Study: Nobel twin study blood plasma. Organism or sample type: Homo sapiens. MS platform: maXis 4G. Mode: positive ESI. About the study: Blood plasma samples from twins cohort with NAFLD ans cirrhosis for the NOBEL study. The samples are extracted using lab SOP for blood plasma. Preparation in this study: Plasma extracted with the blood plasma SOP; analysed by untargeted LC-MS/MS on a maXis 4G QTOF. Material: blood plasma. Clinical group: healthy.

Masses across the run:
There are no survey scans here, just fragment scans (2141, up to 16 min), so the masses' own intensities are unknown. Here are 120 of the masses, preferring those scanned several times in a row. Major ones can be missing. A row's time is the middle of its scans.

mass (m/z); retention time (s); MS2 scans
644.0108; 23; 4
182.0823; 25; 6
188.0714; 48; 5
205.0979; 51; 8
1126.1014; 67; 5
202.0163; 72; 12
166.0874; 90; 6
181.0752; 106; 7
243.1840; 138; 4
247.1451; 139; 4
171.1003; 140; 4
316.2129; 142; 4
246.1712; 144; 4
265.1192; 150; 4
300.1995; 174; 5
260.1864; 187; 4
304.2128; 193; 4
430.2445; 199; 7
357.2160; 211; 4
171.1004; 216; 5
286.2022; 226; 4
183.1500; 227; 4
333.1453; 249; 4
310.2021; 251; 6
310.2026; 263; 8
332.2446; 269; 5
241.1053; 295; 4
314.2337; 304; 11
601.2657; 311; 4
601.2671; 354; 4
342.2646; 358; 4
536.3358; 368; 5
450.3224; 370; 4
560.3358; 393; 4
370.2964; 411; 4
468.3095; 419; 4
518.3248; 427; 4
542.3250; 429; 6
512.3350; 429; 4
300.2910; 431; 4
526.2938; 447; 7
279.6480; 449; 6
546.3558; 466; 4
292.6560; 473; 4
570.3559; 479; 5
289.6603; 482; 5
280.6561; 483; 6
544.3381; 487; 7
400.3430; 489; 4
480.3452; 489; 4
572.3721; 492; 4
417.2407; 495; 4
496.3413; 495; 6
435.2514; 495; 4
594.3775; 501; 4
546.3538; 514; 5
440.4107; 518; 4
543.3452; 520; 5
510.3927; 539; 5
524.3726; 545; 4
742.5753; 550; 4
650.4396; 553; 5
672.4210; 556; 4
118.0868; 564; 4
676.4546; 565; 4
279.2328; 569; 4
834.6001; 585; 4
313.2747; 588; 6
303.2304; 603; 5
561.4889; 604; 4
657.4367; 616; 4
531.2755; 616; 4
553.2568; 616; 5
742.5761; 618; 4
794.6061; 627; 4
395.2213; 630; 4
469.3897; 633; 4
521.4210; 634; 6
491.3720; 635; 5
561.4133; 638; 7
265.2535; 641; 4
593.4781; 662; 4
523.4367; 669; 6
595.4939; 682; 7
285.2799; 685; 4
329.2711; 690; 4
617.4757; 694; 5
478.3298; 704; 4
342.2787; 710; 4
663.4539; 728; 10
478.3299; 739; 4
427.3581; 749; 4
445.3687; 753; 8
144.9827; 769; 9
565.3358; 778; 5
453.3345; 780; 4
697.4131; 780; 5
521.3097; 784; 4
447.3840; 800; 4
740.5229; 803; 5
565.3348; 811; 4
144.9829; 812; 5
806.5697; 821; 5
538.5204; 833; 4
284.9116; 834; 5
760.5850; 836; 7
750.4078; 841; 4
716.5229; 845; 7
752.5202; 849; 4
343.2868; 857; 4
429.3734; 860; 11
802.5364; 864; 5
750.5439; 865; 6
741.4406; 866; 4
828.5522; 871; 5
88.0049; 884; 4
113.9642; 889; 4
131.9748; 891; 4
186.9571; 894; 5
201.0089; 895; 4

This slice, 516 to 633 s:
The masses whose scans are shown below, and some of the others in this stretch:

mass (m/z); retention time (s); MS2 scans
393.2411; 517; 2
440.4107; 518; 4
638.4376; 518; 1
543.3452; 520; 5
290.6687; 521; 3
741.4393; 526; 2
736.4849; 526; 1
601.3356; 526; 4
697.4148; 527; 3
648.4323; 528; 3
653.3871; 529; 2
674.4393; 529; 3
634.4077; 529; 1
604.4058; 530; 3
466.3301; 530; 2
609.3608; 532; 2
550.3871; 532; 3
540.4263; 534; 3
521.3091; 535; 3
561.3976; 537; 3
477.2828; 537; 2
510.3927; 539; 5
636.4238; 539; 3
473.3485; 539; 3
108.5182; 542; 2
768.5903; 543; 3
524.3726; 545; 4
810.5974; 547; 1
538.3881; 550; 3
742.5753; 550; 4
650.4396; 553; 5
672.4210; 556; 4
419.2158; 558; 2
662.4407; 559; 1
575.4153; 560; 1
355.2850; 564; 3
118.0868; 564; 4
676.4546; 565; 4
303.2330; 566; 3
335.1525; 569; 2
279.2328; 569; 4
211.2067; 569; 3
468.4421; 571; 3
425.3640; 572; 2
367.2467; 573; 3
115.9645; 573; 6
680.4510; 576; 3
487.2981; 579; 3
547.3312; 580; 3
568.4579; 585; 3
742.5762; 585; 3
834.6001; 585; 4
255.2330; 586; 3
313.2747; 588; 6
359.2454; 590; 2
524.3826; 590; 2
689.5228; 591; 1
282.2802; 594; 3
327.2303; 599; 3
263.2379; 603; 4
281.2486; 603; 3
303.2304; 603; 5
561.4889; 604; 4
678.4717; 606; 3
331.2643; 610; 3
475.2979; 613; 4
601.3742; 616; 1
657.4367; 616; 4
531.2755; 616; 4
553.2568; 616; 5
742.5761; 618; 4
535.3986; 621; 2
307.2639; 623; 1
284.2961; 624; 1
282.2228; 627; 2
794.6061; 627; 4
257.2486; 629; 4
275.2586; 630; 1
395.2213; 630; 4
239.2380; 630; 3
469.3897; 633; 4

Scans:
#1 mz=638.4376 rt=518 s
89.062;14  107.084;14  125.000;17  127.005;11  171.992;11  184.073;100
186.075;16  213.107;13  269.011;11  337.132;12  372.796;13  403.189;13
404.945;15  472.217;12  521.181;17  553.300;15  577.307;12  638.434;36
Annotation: Ion formula probably C32H65NO9P+. This scan alone may not settle the call.

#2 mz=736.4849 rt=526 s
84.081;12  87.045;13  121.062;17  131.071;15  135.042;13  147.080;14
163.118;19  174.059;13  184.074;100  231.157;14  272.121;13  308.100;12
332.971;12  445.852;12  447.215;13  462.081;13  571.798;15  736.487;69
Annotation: By mass alone: 131.071 C6H11O3+, 87.045 C4H7O2+, 84.081 C5H10N+.

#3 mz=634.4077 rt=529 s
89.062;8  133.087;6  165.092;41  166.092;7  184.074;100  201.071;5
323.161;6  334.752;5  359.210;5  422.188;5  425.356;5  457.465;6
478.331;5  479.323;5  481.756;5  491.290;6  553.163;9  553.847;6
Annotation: Ion formula probably C32H61NO9P+. Estimated probability 0.58.
Peak formulas, by exact mass:
  165.092 C10H13O2+
  184.074 C5H15NO4P+
  201.071 C16H9+
  323.161 C14H28O6P+
  457.465 C29H61O3+ loss of C3NO6P
  478.331 C24H49NO6P+ loss of C8H12O3

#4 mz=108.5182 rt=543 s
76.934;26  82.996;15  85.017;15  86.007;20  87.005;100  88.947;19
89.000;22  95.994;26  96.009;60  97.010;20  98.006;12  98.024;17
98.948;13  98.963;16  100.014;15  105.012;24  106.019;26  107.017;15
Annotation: No annotation.

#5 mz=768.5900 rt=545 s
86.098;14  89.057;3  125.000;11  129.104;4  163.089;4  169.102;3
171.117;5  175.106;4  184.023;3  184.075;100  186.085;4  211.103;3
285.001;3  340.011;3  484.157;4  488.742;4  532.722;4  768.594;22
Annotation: Probably PC O-36:4, C44H82NO7P, as [M+H]+. Estimated probability 0.74.
Peak formulas, by exact mass:
  125.000 C2H6O4P+
  171.117 C13H15+
  184.075 C5H15NO4P+
  768.594 precursor

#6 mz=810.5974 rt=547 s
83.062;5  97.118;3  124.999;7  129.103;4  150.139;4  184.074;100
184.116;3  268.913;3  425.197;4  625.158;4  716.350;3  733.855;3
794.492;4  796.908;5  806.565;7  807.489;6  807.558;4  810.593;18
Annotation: Likely formula C46H84NO8P ([M+H]+, ion C46H85NO8P+). Estimated probability 0.88. Likely class: Glycerophospholipids. This scan alone may not settle the call.
Peak formulas, by exact mass:
  124.999 C2H6O4P+
  184.074 C5H15NO4P+

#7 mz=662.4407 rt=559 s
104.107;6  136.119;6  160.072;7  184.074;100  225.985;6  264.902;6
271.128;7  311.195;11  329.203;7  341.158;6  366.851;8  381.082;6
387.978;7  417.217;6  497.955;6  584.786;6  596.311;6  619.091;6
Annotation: Ion formula probably C34H65NO9P+. Estimated probability 0.74. Likely class: Glycerophospholipids.
Peak formulas, by exact mass:
  104.107 C5H14NO+
  184.074 C5H15NO4P+

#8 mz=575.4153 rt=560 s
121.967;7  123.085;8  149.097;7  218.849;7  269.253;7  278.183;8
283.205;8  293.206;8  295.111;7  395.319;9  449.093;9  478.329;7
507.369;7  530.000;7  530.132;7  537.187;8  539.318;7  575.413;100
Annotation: Ion formula probably C29H60NaO9+. This ion alone may not settle the call.

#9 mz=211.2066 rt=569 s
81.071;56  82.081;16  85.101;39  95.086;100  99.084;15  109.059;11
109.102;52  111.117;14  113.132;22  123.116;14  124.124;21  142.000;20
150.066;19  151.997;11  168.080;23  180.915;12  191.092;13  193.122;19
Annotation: Ion formula probably C14H27O+. Estimated probability 0.88.
Peak formulas, by exact mass:
  81.071 C6H9+ loss of C8H18O
  85.101 C6H13+ loss of C8H14O
  95.086 C7H11+ loss of C7H16O
  109.102 C8H13+ loss of C6H14O
  111.117 C8H15+ loss of C6H12O
Candidates for C14H26O [M+H]+, with the chance of each:
  5-(3,3-dimethyl-2-bicyclo[2.2.1]heptanyl)pentan-2-ol, CC(O)CCCC1C2CCC(C2)C1(C)C 0.09
  Sandalore, CC1=CCC(CCC(C)C(C)O)C1(C)C 0.04
  not listed 0.87

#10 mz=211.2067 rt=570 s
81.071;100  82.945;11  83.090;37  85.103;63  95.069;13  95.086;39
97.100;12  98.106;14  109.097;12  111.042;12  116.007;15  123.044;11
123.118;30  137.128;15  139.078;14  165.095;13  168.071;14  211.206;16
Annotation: Ion formula probably C14H27O+. Much of the strong signal is not assigned to this ion.

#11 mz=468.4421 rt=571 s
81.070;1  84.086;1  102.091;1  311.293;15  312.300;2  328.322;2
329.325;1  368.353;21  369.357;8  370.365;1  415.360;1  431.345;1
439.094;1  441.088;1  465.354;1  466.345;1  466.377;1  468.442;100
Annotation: Ion formula C29H58NO3+; adduct and structure open. This scan alone may not settle the call.

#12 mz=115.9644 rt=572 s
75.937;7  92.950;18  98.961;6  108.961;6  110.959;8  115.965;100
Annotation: Likely inorganic or metal-containing ion. Estimated probability 0.65.

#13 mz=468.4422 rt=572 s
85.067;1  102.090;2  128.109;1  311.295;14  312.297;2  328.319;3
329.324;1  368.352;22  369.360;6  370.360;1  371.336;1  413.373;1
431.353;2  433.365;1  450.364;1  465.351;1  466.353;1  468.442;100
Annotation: Ion formula C29H58NO3+; adduct and structure open. This scan alone may not settle the call. Estimated probability 0.91.
Peak formulas, by exact mass:
  128.109 C7H14NO+
  311.295 C20H39O2+ loss of C9H19NO
  368.352 C23H46NO2+ loss of C6H12O
  468.442 precursor

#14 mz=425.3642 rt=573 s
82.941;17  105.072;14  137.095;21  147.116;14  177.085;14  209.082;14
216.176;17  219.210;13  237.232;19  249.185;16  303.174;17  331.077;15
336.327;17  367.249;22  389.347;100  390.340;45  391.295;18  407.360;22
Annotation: Ion formula C26H49O4+; adduct and structure open. This scan alone may not settle the call. Much of the strong signal is not assigned to this ion.

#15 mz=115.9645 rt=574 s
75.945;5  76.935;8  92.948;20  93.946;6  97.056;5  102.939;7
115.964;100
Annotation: Likely inorganic or metal-containing ion. This scan alone may not settle the call. Estimated probability 0.74.

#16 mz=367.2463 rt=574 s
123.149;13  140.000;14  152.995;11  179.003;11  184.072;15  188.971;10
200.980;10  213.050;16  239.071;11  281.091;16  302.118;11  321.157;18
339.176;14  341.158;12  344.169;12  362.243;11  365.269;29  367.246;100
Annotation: Unknown.

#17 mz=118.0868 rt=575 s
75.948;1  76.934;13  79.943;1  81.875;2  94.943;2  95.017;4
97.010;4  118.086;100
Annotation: Ion formula probably C5H12NO2+.

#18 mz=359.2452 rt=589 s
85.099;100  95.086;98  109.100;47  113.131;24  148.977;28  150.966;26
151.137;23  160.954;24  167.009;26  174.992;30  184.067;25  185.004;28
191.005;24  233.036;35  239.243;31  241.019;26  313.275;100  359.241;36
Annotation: By mass alone: 95.086 C7H11+.

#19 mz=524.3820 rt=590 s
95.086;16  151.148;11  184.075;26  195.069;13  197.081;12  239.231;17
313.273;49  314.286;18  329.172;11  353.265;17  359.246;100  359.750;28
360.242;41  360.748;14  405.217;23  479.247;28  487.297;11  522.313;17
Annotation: By mass alone: 151.148 C11H19+, 95.086 C7H11+.

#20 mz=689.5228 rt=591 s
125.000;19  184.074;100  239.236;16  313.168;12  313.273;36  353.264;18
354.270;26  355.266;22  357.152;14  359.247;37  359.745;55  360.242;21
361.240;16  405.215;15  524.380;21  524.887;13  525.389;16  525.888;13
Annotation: Ion formula probably C37H74N2O7P+. Estimated probability 0.58.
Peak formulas, by exact mass:
  125.000 C2H6O4P+
  184.074 C5H15NO4P+
  313.273 C19H37O3+
  355.266 C24H35O2+
  359.247 C18H36N2O3P+
  405.215 C18H34N2O6P+

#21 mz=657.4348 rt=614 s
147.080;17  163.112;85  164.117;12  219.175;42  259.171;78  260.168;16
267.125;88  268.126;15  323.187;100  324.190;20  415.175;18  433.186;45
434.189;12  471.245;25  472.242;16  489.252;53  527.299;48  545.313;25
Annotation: Tentatively CC(C)(C)c1cc(CCC(=O)OCC(CO)(CO)COC(=O)CCc2cc(C(C)(C)C)c(O)c(C(C)(C)C)c2)cc(C(C)(C)C)c1O (C39H60O8, [M+H]+). Estimated probability 0.58. Likely class: Benzene and substituted derivatives.
Peak formulas, by exact mass:
  163.112 C11H15O+
  219.175 C15H23O+
  259.171 C17H23O2+
  267.125 C14H19O5+
  323.187 C18H27O5+
  415.175 C23H27O7+
  433.186 C23H29O8+
  489.252 C27H37O8+ loss of C12H24
  545.313 C31H45O8+ loss of C8H16
Candidates for C39H60O8 [M+H]+, with the chance of each:
  CC(C)(C)c1cc(CCC(=O)OCC(CO)(CO)COC(=O)CCc2cc(C(C)(C)C)c(O)c(C(C)(C)C)c2)cc(C(C)(C)C)c1O 0.58
  CC(C)(C)c1cc(CCC(=O)OCC(C)(COC(=O)CCc2cc(C(C)(C)C)c(O)c(C(C)(C)C)c2)C(O)O)cc(C(C)(C)C)c1O 0.04
  not listed 0.38

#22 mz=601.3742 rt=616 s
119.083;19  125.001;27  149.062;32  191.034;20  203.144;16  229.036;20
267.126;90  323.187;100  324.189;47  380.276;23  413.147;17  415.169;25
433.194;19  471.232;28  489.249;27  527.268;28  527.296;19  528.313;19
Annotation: Ion formula probably C35H53O8+. This scan alone may not settle the call. Much of the strong signal is not assigned to this ion.

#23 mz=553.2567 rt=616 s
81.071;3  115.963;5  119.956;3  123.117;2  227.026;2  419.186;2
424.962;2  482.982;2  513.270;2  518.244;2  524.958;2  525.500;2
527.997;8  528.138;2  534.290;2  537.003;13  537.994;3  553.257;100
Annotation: By mass alone: 123.117 C9H15+, 81.071 C6H9+.

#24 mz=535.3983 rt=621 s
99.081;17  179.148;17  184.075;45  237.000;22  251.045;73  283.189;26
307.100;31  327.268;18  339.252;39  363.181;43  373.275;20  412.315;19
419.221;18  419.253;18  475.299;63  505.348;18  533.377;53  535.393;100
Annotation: By mass alone: 99.081 C6H11O+.

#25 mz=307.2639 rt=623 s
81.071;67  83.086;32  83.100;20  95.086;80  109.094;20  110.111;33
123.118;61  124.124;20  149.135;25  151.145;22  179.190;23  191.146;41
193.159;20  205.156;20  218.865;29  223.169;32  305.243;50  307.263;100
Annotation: Ion formula C20H35O2+; adduct and structure open.

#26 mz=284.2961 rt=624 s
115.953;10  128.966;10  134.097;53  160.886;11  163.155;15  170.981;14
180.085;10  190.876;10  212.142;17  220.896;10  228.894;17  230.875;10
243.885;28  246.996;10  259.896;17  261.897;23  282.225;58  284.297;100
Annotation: Ion formula probably C18H38NO+.

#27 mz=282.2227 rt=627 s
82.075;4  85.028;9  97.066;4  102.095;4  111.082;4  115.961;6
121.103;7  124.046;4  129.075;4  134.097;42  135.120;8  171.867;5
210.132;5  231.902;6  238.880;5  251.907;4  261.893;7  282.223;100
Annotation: Ion formula probably C20H28N+.

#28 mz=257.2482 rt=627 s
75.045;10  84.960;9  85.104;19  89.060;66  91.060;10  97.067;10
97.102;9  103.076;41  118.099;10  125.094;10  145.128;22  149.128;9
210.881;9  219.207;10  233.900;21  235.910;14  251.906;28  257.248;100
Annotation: Ion formula C16H33O2+; adduct and structure open.

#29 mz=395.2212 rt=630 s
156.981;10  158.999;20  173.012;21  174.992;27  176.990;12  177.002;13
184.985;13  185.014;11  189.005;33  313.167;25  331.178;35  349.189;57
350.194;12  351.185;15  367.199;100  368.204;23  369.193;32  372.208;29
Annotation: Likely iron adduct ion: FeC17H38N3O2Na+. Estimated probability 0.70.

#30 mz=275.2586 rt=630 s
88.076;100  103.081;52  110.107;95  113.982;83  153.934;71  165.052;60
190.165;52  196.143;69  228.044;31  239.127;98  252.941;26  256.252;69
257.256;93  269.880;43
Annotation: Ion formula probably C16H35O3+. This scan alone may not settle the call.

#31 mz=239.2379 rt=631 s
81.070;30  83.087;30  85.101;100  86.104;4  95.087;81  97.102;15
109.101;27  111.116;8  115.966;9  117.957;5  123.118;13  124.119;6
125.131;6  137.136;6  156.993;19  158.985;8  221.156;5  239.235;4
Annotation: Ion formula C16H31O+; adduct and structure open. This scan alone may not settle the call. Estimated probability 0.98.
Peak formulas, by exact mass:
  81.070 C6H9+ loss of C10H22O
  85.101 C6H13+ loss of C10H18O
  95.087 C7H11+ loss of C9H20O
  97.102 C7H13+ loss of C9H18O
  109.101 C8H13+ loss of C8H18O
  123.118 C9H15+ loss of C7H16O
Candidates for C16H32O2 [M+H-H2O]+, with the chance of each:
  Palmitic acid, CCCCCCCCCCCCCCCC(=O)O 0.32
  2,3-dimethyltetradecanoic acid, CCCCCCCCCCCC(C)C(C)C(=O)O 0.06
  not listed 0.62

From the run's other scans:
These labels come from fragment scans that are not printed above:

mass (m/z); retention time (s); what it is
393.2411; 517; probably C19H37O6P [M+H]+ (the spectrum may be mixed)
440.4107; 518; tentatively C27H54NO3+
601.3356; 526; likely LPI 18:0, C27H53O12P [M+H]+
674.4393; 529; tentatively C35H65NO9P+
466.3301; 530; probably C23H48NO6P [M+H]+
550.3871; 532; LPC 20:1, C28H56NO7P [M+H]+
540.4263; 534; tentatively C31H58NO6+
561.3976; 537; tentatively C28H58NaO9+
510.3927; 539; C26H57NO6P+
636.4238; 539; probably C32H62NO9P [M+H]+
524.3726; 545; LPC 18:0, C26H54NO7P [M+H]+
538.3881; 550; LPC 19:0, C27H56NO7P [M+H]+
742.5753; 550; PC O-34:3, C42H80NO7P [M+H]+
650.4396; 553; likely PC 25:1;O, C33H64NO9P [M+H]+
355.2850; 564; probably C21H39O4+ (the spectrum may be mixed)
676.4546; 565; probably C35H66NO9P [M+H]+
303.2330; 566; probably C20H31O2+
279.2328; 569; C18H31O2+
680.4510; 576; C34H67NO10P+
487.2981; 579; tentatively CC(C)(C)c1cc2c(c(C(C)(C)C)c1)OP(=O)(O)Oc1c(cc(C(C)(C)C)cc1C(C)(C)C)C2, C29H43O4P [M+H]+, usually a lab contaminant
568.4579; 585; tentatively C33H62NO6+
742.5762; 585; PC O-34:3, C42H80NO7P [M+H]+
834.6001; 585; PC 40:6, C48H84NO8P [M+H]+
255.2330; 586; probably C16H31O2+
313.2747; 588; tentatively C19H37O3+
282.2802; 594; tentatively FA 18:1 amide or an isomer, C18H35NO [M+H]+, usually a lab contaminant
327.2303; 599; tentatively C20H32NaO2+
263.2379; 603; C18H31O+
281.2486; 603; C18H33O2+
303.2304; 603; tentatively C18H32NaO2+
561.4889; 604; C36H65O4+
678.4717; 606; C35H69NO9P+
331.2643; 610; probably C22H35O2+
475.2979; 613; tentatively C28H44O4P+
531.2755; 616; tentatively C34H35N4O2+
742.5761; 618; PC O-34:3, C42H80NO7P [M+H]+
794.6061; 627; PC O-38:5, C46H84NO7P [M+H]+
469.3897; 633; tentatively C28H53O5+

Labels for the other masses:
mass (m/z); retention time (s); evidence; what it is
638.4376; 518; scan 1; tentatively C32H65NO9P+
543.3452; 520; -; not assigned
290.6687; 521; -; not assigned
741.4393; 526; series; probably an ethoxylated polymer, in a series with steps of C2H4O
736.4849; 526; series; probably an ethoxylated polymer, in a series with steps of C2H4O
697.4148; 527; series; probably an ethoxylated polymer, in a series with steps of C2H4O
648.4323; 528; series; probably an ethoxylated polymer, in a series with steps of C2H4O
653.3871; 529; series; probably an ethoxylated polymer, in a series with steps of C2H4O
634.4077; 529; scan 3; tentatively C32H61NO9P+
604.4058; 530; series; probably an ethoxylated polymer, in a series with steps of C2H4O
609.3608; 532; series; probably an ethoxylated polymer, in a series with steps of C2H4O
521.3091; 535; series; probably an ethoxylated polymer, in a series with steps of C2H4O
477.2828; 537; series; probably an ethoxylated polymer, in a series with steps of C2H4O
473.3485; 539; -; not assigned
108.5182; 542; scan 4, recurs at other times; not assigned (perhaps background, or a peak's tail)
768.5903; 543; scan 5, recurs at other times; likely PC O-36:4, C44H82NO7P [M+H]+ (perhaps background, or a peak's tail)
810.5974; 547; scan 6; probably C46H84NO8P [M+H]+
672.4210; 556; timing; probably [M+Na]+ of the molecule that gives 650.4396 (likely PC 25:1;O)
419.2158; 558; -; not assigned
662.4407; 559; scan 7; tentatively C34H65NO9P+
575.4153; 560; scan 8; tentatively C29H60NaO9+
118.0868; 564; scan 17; tentatively C5H12NO2+
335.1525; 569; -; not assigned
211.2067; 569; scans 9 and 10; tentatively C14H27O+
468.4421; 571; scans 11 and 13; probably C29H58NO3+
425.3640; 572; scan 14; probably C26H49O4+ (the spectrum may be mixed)
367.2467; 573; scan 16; not assigned
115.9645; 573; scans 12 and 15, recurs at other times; probably an inorganic or metal-containing ion (perhaps background, or a peak's tail)
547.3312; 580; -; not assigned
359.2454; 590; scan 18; not assigned
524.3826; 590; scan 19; not assigned
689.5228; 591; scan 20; tentatively C37H74N2O7P+
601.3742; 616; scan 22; tentatively C35H53O8+ (the spectrum may be mixed)
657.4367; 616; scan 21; tentatively CC(C)(C)c1cc(CCC(=O)OCC(CO)(CO)COC(=O)CCc2cc(C(C)(C)C)c(O)c(C(C)(C)C)c2)cc(C(C)(C)C)c1O, C39H60O8 [M+H]+, usually a lab contaminant
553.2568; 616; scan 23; not assigned
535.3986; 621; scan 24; not assigned
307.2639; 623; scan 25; probably C20H35O2+
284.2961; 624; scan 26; tentatively C18H38NO+
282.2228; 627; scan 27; tentatively C20H28N+
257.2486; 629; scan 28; probably C16H33O2+
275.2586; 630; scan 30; tentatively C16H35O3+
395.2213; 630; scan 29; probably an iron adduct ion
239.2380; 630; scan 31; probably C16H31O+

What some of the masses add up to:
- At 553 s, 2 masses probably come from one molecule, likely PC 25:1;O (C33H64NO9P): 650.4396 [M+H]+ and 672.4210 [M+Na]+.